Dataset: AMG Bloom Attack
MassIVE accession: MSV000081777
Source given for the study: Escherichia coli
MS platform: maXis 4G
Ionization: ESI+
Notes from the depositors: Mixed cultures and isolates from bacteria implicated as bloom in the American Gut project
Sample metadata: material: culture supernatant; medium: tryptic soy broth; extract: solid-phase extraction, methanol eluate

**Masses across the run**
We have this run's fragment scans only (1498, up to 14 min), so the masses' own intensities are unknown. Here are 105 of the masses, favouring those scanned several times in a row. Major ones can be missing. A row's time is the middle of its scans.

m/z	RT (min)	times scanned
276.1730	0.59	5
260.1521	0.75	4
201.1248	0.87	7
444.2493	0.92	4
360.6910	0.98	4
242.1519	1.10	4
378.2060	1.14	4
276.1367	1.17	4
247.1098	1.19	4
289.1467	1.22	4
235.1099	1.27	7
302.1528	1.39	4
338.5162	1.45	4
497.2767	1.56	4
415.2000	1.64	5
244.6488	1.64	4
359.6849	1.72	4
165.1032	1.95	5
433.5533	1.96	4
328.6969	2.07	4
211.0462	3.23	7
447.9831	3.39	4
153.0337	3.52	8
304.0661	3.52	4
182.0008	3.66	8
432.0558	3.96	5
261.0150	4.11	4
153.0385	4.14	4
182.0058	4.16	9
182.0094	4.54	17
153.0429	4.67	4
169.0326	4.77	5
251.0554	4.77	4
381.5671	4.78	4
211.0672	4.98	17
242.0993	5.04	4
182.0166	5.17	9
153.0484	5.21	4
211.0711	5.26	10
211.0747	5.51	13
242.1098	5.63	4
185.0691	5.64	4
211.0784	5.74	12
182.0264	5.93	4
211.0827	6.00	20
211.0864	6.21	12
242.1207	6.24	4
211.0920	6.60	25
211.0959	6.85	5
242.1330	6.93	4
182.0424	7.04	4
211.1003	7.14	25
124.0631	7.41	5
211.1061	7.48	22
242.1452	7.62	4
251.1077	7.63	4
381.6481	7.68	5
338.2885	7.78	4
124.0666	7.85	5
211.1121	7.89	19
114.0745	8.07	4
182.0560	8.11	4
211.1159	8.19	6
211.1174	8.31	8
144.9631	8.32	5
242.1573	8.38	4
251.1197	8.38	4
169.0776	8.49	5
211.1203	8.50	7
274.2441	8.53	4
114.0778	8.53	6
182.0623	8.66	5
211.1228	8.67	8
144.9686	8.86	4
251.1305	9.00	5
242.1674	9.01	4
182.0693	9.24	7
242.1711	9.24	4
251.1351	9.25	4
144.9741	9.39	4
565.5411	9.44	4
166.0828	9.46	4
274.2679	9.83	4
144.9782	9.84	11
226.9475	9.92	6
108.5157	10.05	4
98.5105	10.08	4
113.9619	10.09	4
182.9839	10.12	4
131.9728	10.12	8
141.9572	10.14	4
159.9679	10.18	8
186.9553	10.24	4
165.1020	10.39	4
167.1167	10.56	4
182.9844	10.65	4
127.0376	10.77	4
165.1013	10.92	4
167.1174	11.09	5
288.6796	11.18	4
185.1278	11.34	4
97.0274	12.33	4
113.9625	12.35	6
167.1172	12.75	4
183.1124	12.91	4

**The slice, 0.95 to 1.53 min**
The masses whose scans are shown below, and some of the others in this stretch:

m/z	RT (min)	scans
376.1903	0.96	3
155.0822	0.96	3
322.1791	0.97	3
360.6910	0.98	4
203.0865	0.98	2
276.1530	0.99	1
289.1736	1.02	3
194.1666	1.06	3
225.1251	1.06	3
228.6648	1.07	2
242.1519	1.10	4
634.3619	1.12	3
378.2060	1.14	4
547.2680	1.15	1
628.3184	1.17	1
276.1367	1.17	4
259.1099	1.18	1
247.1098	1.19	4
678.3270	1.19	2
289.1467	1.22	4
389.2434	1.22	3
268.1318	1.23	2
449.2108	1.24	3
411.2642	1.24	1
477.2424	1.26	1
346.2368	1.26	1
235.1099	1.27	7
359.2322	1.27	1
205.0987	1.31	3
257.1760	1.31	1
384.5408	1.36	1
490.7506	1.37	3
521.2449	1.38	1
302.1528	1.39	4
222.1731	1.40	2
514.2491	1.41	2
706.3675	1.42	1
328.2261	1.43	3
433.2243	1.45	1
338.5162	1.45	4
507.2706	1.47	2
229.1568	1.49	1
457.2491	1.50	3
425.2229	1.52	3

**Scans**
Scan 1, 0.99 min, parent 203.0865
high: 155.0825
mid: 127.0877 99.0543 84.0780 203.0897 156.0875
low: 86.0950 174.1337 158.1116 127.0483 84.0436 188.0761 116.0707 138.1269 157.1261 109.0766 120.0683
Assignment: Likely formula C8H14N2O2S ([M+H]+, ion C8H15N2O2S+). Estimated probability 0.79.
Peak assignments: 155.0825: C7H11N2O2+ loss of CH4S | 127.0877: C6H11N2O+ loss of C2H4OS | 99.0543: C4H7N2O+ | 86.0950: C5H12N+
Structure candidates for C8H14N2O2S [M+H]+, most likely first: 3-methyl-6-(2-methylsulfanylethyl)piperazine-2,5-dione, CSCCC1NC(=O)C(C)NC1=O (in silico): 16% | other: 84%

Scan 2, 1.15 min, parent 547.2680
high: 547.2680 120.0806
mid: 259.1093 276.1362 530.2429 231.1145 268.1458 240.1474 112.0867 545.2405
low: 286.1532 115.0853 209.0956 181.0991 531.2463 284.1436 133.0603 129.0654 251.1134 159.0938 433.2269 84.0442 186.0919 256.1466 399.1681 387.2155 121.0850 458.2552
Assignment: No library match. Formula candidates: C34H35N4O3+ 0.14; C25H43N2O9S+ 0.13. Precursor loses NH3 to 530.2429. By mass alone: 120.0806 C8H10N+, 115.0853 C5H11N2O+. Often a marker: 120.0806 (phenylalanine immonium); isomers are possible.

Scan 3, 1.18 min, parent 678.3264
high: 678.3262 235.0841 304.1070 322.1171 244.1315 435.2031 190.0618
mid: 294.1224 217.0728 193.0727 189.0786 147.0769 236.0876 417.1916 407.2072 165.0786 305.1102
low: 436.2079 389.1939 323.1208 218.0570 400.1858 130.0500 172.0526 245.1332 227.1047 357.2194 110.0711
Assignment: Tentative composition C29H44N9O10+. Estimated probability 0.84.
Peak assignments: 678.3262: precursor | 190.0618: C9H8N3O2+ | 147.0769: C5H11N2O3+ | 130.0500: C5H8NO3+

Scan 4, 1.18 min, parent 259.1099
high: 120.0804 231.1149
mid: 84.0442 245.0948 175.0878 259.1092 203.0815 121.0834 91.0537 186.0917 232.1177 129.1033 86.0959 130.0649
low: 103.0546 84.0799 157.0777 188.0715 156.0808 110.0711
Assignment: Tentative composition C14H15N2O3+. Estimated probability 0.64.
Peak assignments: 259.1092: precursor | 203.0815: C11H11N2O2+ loss of C3H4O | 186.0917: C12H12NO+ loss of C2H3NO2 | 175.0878: C10H11N2O+ loss of C4H4O2 | 130.0649: C9H8N+ | 120.0804: C8H10N+ | 103.0546: C8H7+ | 91.0537: C7H7+ | 84.0442: C4H6NO+

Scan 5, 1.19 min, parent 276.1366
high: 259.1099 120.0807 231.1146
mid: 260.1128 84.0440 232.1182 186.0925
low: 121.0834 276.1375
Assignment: Composition C14H18N3O3+; not identified further. Estimated probability 1.00. Likely class: Carboxylic acids and derivatives.
Peak assignments: 231.1146: C13H15N2O2+ loss of CH3NO | 186.0925: C12H12NO+ loss of C2H6N2O2 | 120.0807: C8H10N+ | 84.0440: C4H6NO+

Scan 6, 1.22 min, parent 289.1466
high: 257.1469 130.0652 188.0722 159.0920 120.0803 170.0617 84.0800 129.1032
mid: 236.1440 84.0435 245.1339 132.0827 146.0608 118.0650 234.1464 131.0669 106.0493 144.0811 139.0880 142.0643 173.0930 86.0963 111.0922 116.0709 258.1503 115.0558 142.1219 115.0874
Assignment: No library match. No formula scored well. By mass alone: 144.0811 C10H10N+, 130.0652 C9H8N+, 129.1032 C6H13N2O+, 118.0650 C8H8N+, 116.0709 C5H10NO2+, 115.0874 C5H11N2O+, 111.0922 C6H11N2+, 106.0493 C3H8NO3+, 86.0963 C5H12N+, 84.0800 C5H10N+. Often a marker: 130.0652 (indole methylene), 84.0800 (lysine or pipecolate immonium); isomers are possible.

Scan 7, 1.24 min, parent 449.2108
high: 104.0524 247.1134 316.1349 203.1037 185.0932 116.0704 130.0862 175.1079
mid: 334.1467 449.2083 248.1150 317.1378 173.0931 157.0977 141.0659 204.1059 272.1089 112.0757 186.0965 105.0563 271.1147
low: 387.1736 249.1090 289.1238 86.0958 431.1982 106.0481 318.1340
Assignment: Likely CSCCC(NC(=O)C(NC(=O)C(N)C(C)O)C(C)O)C(=O)N1CCCC1C(=O)O or a close isomer (C18H32N4O7S, [M+H]+). Estimated probability 0.78. Likely class: Carboxylic acids and derivatives.
Peak assignments: 449.2083: precursor | 431.1982: C18H31N4O6S+ loss of H2O | 272.1089: C16H18NOS+ | 247.1134: C15H19OS+ | 203.1037: C8H15N2O4+ | 185.0932: C8H13N2O3+ | 175.1079: C7H15N2O3+ | 173.0931: C7H13N2O3+ | 157.0977: C7H13N2O2+ | 141.0659: C6H9N2O2+ | 130.0862: C6H12NO2+ | 116.0704: C5H10NO2+ | 112.0757: C6H10NO+ | 104.0524: C4H10NS+ | 86.0958: C5H12N+

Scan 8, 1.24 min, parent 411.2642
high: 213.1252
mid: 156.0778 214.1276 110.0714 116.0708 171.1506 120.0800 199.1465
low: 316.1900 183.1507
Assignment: Likely CC(C)C(N)C(=O)NC(C(=O)N1CCCC1C(=O)N1CCCC1C(=O)O)C(C)C or a close isomer (C20H34N4O5, [M+H]+). Estimated probability 0.76. Likely class: Polypeptides.
Peak assignments: 199.1465: C15H19+ | 120.0800: C8H10N+ | 116.0708: C5H10NO2+ | 110.0714: C5H8N3+

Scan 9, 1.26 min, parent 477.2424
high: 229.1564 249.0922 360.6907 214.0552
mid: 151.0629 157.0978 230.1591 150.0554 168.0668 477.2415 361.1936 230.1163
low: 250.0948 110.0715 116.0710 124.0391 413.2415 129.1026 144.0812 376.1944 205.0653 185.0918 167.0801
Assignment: Likely formula C20H36N4O7S ([M+H]+, ion C20H37N4O7S+). A better scan would help confirm this. Estimated probability 0.75.
Peak assignments: 477.2415: precursor | 361.1936: C16H29N2O7+ | 230.1163: C14H16NO2+ | 157.0978: C7H13N2O2+ | 150.0554: C8H8NO2+ | 116.0710: C5H10NO2+ | 110.0715: C5H8N3+

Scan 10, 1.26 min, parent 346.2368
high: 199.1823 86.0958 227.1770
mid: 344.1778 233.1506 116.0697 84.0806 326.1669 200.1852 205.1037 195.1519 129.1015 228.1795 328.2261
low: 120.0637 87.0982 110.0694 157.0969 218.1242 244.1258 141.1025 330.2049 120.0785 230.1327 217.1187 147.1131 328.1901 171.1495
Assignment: Likely formula C16H31N3O5 ([M+H]+, ion C16H32N3O5+). Estimated probability 0.94. Likely class: Polypeptides.
Peak assignments: 227.1770: C12H23N2O2+ | 129.1015: C6H13N2O+ | 120.0637: C4H10NO3+ | 116.0697: C5H10NO2+ | 110.0694: C5H8N3+ | 86.0958: C5H12N+ | 84.0806: C5H10N+

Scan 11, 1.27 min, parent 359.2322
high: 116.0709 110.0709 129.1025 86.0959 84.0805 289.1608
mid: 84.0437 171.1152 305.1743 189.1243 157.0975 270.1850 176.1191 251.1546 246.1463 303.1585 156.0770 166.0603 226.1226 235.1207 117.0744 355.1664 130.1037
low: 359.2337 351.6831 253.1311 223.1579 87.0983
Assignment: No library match. Formula candidates: C21H31N2O3+ 0.27. By mass alone: 116.0709 C5H10NO2+, 86.0959 C5H12N+, 84.0805 C5H10N+. Often a marker: 86.0959 (leucine or isoleucine immonium), 84.0805 (lysine or pipecolate immonium); isomers are possible.

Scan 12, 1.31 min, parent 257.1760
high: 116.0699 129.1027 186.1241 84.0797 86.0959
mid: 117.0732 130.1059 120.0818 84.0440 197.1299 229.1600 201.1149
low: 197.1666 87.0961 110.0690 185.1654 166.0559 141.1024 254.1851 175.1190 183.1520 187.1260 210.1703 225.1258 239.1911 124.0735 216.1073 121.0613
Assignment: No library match. No formula scored well. By mass alone: 86.0959 C5H12N+, 84.0797 C5H10N+. Often a marker: 86.0959 (leucine or isoleucine immonium), 84.0797 (lysine or pipecolate immonium); isomers are possible.

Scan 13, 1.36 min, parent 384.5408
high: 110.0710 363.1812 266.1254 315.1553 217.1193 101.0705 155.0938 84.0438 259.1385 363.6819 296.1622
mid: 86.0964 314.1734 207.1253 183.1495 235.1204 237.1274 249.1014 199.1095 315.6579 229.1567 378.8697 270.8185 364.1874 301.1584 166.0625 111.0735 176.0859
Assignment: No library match. No formula scored well. By mass alone: 101.0705 C4H9N2O+, 86.0964 C5H12N+. Often a marker: 86.0964 (leucine or isoleucine immonium); isomers are possible.

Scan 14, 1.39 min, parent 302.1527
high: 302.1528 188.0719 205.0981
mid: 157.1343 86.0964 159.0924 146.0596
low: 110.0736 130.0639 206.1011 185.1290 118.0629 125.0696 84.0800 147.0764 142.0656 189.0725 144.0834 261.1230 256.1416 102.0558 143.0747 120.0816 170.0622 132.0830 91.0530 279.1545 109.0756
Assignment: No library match. Formula candidates: C13H24N3O3S+ 0.20. By mass alone: 142.0656 C10H8N+, 102.0558 C4H8NO2+, 86.0964 C5H12N+, 84.0800 C5H10N+. Often a marker: 86.0964 (leucine or isoleucine immonium); isomers are possible.

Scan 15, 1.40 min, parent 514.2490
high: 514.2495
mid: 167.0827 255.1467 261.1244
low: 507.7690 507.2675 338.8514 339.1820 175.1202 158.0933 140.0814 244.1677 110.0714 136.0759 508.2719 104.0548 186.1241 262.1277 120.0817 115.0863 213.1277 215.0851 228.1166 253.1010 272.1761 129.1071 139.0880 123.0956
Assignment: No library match. No formula scored well. By mass alone: 115.0863 C5H11N2O+.

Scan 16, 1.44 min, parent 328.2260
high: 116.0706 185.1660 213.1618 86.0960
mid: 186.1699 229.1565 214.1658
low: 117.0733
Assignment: Likely formula C16H29N3O4 ([M+H]+, ion C16H30N3O4+). Estimated probability 1.00. Likely class: Carboxylic acids and derivatives.
Peak assignments: 185.1660: C10H21N2O+ | 116.0706: C5H10NO2+ | 86.0960: C5H12N+
Structure candidates for C16H29N3O4 [M+H]+, most likely first: Val-Leu-Pro, CC(C)CC(NC(=O)C(N)C(C)C)C(=O)N1CCCC1C(=O)O: 29% | Val-Ile-Pro, CCC(C)C(NC(=O)C(N)C(C)C)C(=O)N1CCCC1C(=O)O: 14% | Ile-Val-Pro, CCC(C)C(N)C(=O)NC(C(=O)N1CCCC1C(=O)O)C(C)C: 6% | Leu-Val-Pro, CC(C)CC(N)C(=O)NC(C(=O)N1CCCC1C(=O)O)C(C)C: 5% | other: 46%

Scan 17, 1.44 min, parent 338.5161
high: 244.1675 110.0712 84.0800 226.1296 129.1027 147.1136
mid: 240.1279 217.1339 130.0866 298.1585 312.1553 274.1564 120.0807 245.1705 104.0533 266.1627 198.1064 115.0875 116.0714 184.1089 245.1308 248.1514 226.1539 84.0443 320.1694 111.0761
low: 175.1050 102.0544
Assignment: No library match. No formula scored well. By mass alone: 120.0807 C8H10N+, 116.0714 C5H10NO2+, 115.0875 C5H11N2O+, 84.0800 C5H10N+, 84.0443 C4H6NO+. Often a marker: 84.0800 (lysine or pipecolate immonium); isomers are possible.

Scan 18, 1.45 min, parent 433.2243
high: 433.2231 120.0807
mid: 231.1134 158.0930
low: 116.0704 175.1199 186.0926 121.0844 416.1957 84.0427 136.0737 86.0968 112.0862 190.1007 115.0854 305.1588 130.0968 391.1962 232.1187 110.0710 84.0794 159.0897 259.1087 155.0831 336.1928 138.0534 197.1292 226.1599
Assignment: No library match. Formula candidates: C25H29N4O3+ 0.61; C22H33N4O3S+ 0.10. If right, neutral C25H28N4O3, [M+H]+. Assuming C25H29N4O3+: assigned ions: 416.1957 C25H26N3O3+, 305.1588 C15H21N4O3+, 231.1134 C13H15N2O2+, 186.0926 C12H12NO+, 158.0930 C6H12N3O2+, 130.0968 C5H12N3O+, 120.0807 C8H10N+, 116.0704 C5H10NO2+, 115.0854 C5H11N2O+, 112.0862 C5H10N3+, 86.0968 C5H12N+.

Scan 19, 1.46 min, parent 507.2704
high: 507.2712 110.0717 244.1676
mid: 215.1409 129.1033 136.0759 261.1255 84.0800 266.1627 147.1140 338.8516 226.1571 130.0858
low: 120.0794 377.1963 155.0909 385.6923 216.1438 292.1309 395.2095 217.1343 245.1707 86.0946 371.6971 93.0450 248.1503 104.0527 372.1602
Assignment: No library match. No formula scored well. By mass alone: 129.1033 C6H13N2O+, 86.0946 C5H12N+, 84.0800 C5H10N+. Often a marker: 84.0800 (lysine or pipecolate immonium); isomers are possible.

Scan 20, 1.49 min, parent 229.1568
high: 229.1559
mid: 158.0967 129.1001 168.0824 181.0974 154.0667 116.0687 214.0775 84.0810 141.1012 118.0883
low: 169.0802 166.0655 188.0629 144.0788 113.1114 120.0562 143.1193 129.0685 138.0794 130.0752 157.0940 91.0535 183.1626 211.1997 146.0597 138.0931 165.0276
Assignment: Tentative composition C11H21N2O3+. A better scan would help confirm this.

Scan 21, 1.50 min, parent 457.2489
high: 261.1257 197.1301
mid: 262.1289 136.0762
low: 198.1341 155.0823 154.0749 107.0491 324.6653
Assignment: [M+H]+ of C24H32N4O5; a weak lead is Mabetailiamide, CC(C)C1NC(=O)C2CCCN2C(=O)C(Cc2ccc(O)cc2)NC(=O)C2CCCN2C1=O or something close to it. Estimated probability 0.60. Likely class: Carboxylic acids and derivatives.
Peak assignments: 261.1257: C19H17O+ | 197.1301: C15H17+ | 155.0823: C7H11N2O2+ | 136.0762: C8H10NO+

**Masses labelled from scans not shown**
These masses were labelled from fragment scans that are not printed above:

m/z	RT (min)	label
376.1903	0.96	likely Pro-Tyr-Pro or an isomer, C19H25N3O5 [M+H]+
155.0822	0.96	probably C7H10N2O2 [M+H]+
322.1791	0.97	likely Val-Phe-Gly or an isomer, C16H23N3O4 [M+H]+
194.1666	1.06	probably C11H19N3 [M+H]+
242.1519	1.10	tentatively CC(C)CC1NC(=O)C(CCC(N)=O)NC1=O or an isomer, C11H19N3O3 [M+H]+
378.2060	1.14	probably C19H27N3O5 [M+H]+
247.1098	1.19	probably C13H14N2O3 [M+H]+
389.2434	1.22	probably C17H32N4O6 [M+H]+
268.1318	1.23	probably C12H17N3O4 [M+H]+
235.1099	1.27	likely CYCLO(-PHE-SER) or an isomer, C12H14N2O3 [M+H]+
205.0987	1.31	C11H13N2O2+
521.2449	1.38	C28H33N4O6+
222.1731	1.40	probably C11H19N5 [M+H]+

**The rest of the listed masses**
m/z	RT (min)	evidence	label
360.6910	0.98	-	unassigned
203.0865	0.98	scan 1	probably C8H14N2O2S [M+H]+
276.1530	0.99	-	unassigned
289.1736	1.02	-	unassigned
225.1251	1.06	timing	probably [M+H-NH3]+ of the molecule that gives 242.1519 (tentatively CC(C)CC1NC(=O)C(CCC(N)=O)NC1=O or an isomer)
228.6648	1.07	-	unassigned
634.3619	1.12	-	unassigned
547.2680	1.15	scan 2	unassigned
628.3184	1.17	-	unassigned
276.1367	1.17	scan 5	C14H18N3O3+
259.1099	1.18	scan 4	tentatively C14H15N2O3+
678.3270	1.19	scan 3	tentatively C29H44N9O10+
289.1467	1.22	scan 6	unassigned
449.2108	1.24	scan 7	likely CSCCC(NC(=O)C(NC(=O)C(N)C(C)O)C(C)O)C(=O)N1CCCC1C(=O)O or an isomer, C18H32N4O7S [M+H]+
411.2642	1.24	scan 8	likely CC(C)C(N)C(=O)NC(C(=O)N1CCCC1C(=O)N1CCCC1C(=O)O)C(C)C or an isomer, C20H34N4O5 [M+H]+
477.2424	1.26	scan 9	probably C20H36N4O7S [M+H]+
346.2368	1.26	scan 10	probably C16H31N3O5 [M+H]+
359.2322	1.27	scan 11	unassigned
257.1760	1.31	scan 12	unassigned
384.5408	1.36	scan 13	unassigned
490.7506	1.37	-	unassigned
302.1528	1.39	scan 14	unassigned
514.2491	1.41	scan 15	unassigned
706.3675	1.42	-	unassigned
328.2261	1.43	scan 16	probably C16H29N3O4 [M+H]+
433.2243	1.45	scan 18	unassigned
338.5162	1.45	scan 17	unassigned
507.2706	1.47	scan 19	unassigned
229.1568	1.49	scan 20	tentatively C11H21N2O3+
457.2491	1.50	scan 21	tentatively Mabetailiamide or an isomer, C24H32N4O5 [M+H]+
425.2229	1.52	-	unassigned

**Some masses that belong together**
- At 1.10 min, 2 masses probably come from one molecule, tentatively CC(C)CC1NC(=O)C(CCC(N)=O)NC1=O or an isomer (C11H19N3O3): 242.1519 [M+H]+ and 225.1251 [M+H-NH3]+.